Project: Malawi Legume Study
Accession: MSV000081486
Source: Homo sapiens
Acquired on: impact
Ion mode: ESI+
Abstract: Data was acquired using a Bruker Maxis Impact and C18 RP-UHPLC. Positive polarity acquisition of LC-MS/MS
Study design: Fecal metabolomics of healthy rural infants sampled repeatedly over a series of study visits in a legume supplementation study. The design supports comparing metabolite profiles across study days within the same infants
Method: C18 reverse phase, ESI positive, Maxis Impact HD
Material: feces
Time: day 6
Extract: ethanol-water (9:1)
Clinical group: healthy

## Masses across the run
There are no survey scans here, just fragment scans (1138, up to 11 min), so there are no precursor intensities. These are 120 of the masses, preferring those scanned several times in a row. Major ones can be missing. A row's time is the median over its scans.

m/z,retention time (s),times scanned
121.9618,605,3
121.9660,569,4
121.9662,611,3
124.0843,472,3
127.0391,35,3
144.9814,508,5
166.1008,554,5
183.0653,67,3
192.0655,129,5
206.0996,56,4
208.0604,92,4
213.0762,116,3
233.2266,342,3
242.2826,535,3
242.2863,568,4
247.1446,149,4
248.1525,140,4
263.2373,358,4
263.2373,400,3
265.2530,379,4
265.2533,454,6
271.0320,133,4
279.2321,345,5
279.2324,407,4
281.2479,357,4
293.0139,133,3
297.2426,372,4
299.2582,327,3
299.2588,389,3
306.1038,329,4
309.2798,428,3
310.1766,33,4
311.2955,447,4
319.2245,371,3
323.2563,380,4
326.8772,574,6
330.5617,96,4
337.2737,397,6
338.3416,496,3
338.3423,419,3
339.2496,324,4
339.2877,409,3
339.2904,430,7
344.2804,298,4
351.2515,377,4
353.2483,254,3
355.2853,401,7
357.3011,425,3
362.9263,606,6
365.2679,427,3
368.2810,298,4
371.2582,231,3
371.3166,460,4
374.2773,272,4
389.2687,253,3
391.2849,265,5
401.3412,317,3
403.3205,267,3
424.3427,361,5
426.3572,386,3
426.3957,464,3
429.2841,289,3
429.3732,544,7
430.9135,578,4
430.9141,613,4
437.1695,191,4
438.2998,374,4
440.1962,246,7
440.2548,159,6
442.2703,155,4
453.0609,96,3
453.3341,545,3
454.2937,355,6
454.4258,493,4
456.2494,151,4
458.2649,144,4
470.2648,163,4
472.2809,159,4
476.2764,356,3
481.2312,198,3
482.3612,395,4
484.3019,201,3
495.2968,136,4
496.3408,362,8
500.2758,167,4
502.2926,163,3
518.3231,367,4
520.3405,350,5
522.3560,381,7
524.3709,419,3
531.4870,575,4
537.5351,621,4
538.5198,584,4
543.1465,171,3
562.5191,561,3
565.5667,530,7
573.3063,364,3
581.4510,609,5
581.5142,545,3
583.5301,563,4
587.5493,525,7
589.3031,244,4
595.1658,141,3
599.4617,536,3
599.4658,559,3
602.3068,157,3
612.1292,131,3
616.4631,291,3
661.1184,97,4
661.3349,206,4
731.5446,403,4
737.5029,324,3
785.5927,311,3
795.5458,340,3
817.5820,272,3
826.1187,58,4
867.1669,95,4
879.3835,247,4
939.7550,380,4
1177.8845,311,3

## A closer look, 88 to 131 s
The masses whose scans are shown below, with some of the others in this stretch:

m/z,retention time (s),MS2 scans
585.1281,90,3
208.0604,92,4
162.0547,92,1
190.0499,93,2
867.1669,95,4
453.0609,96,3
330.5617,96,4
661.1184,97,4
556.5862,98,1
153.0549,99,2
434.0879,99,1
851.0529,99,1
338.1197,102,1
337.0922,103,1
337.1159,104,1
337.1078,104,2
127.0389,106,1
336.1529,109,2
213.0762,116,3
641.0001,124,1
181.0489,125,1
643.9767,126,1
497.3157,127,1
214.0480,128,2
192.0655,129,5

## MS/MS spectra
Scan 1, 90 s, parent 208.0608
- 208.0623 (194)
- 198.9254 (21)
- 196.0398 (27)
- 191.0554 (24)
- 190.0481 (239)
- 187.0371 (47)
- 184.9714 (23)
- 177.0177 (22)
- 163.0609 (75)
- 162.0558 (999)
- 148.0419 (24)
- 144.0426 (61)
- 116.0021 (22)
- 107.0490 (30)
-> C10H10NO4+; most likely C10H9NO4 as [M+H]+. No structure assigned. This scan alone may not settle the call. (p = 0.92).
Peak assignments: 162.0558: C9H8NO2+ (CH2O2 lost); 208.0623: precursor

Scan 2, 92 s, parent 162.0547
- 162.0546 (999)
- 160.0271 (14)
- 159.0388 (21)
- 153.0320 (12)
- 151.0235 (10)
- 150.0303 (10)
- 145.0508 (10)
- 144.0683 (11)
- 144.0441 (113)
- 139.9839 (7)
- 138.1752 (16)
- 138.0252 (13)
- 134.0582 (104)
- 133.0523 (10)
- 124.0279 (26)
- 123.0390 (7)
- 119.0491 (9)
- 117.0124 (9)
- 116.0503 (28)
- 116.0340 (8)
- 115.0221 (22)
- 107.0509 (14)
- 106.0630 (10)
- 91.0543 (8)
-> The ion is C9H8NO2+. Possibly formed in the source.

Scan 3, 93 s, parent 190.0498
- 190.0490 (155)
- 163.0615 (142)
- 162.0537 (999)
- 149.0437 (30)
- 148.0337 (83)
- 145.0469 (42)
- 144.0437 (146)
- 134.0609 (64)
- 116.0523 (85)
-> Appears at about the same time as scan 1, and together they fit one molecule, C10H9NO4, as [M+H]+ there and [M+H-H2O]+ here. The ion is then C10H8NO3+.

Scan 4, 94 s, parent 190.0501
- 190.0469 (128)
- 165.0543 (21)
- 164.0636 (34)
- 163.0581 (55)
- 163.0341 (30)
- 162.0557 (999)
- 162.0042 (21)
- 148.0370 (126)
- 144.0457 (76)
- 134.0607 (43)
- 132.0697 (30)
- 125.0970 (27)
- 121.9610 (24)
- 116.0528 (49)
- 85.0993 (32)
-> Appears at about the same time as scan 1, and the two masses fit one molecule, C10H9NO4, as [M+H]+ there and [M+H-H2O]+ here. That would make the ion C10H8NO3+.
Structure candidates for C10H7NO3 [M+H]+, most likely first: Kynurenic acid, O=C(O)c1cc(=O)c2ccccc2[nH]1: 12%; none of these: 88%
Peak assignments: 134.0607: C8H8NO+ (C2O2 lost); 162.0557: C9H8NO2+ (CO lost)

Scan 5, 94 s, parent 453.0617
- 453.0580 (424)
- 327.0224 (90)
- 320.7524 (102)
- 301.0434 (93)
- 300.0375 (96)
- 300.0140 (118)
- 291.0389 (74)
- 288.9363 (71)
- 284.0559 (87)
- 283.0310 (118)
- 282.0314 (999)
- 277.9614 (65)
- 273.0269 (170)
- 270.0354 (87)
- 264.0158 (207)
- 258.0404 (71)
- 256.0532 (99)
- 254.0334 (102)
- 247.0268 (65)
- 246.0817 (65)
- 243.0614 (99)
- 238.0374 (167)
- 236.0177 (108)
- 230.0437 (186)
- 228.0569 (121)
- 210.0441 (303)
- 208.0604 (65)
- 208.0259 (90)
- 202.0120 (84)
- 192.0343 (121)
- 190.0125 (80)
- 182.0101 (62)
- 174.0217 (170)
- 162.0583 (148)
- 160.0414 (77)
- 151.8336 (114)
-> Ranked ion formulas (unconfirmed): C18H17N2O10S+ 0.14.

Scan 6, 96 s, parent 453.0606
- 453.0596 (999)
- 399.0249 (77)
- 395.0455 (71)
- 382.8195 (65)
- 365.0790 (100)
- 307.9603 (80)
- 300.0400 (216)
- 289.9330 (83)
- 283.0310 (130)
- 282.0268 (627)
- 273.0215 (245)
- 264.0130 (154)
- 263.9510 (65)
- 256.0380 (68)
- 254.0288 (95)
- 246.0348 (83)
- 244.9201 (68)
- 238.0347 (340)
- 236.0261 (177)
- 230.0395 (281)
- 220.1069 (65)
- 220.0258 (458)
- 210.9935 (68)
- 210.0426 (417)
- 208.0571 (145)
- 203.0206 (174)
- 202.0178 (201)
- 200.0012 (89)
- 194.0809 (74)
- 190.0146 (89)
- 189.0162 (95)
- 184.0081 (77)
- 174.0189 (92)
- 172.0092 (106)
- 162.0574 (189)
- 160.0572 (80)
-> Ranked ion formulas (unconfirmed): C18H17N2O10S+ 0.58. If right, neutral C18H16N2O10S, [M+H]+. Assuming C18H17N2O10S+: peaks explained: 365.0790 C16H17N2O6S+, 282.0268 C8H12NO8S+, 273.0215 C14H9O4S+, 264.0130 C11H6NO7+, 254.0288 C10H8NO7+, 238.0347 C10H8NO6+, 202.0178 C7H8NO4S+, 200.0012 C7H6NO4S+, 194.0809 C10H12NO3+, 184.0081 C3H6NO8+, 172.0092 C2H6NO8+.

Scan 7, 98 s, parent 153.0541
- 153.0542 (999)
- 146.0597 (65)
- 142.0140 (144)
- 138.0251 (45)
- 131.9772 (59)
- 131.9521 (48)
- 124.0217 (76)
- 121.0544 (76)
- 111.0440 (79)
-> Ion formula probably C8H9O3+. This scan alone may not settle the call.

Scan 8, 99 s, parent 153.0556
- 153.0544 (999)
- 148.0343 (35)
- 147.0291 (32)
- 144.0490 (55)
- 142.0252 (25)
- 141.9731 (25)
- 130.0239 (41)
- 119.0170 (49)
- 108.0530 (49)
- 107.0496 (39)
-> Ion formula probably C8H9O3+. This scan alone may not settle the call.

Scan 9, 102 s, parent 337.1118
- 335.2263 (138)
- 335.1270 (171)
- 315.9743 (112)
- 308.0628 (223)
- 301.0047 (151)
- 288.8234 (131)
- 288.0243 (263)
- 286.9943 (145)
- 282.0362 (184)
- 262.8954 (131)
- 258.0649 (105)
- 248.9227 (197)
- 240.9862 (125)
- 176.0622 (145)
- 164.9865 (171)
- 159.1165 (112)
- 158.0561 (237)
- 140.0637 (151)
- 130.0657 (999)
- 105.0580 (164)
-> Fragments with one fitting formula: 159.1165 C12H15+, 130.0657 C9H8N+.

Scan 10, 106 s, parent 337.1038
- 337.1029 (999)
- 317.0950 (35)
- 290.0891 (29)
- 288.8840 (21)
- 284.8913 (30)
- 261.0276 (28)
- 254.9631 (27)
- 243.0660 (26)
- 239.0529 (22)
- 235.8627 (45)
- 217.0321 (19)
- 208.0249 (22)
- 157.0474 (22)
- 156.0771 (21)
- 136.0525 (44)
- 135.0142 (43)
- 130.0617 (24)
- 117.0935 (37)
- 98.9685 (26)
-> Ion formula probably C18H18NaO5+. Another ion of the same compound would help confirm this.

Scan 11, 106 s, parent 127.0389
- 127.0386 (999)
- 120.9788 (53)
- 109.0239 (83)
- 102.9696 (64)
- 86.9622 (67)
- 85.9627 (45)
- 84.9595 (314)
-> Ion formula probably C6H7O3+. This scan alone may not settle the call.

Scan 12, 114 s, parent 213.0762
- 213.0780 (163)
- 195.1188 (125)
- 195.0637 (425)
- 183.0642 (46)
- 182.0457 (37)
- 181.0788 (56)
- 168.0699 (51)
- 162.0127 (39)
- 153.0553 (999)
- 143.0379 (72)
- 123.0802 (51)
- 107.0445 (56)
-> Ion formula probably C10H13O5+. (p = 0.89).
Structure candidates for C10H12O5 [M+H]+, most likely first: Pyrenocine P, COc1cc(=O)oc2c1COC(CO)C2: 11%; none of these: 89%
Peak assignments: 123.0802: C8H11O+ (C2H2O4 lost); 153.0553: C8H9O3+ (C2H4O2 lost); 183.0642: C9H11O4+ (CH2O lost); 213.0780: precursor

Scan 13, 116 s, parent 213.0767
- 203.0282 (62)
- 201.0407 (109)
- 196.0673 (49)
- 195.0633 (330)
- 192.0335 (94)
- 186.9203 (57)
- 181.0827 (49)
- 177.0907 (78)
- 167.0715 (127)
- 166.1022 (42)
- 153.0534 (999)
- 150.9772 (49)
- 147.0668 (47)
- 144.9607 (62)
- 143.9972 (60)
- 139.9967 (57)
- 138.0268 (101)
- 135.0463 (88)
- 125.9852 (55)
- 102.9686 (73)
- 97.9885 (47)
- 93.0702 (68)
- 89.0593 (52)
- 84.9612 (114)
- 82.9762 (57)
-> Ion formula probably C10H13O5+. This scan alone may not settle the call.

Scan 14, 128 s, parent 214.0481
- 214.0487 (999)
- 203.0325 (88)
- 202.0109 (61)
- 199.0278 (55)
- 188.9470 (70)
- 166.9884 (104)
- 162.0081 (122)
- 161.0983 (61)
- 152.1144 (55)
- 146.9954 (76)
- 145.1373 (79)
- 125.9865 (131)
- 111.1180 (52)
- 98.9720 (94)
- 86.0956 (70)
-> The ion is C10H9NNaO3+. Another ion of the same compound would help confirm this.

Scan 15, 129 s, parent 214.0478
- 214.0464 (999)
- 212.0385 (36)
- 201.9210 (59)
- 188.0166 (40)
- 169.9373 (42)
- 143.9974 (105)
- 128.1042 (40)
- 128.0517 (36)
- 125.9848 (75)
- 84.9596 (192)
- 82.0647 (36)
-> The ion is C10H9NNaO3+. Another ion of the same compound would help confirm this.

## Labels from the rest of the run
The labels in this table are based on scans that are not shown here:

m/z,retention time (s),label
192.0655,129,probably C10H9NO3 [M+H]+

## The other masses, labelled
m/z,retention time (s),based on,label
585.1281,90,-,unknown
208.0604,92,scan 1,probably C10H9NO4 [M+H]+
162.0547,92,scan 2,probably C9H8NO2+
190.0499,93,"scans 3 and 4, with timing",probably [M+H-H2O]+ of the molecule that gives 208.0604 (C10H9NO4)
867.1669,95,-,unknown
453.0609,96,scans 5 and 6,unknown
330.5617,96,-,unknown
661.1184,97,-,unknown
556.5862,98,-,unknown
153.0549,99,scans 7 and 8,tentatively C8H9O3+
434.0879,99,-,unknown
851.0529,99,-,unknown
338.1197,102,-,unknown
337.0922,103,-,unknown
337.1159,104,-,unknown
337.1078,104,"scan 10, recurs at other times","tentatively C18H18NaO5+ (perhaps background, or a peak's tail)"
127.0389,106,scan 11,tentatively C6H7O3+
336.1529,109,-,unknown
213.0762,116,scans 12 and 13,tentatively C10H13O5+
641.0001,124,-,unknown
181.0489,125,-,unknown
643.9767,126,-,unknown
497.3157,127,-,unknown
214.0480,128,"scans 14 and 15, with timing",probably [M+Na]+ of the molecule that gives 192.0655 (C10H9NO3)

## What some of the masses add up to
- At 92 s, 2 masses probably come from one molecule, C10H9NO4: 208.0604 [M+H]+ and 190.0499 [M+H-H2O]+.
- At 129 s, 2 masses probably come from one molecule, C10H9NO3: 192.0655 [M+H]+ and 214.0480 [M+Na]+.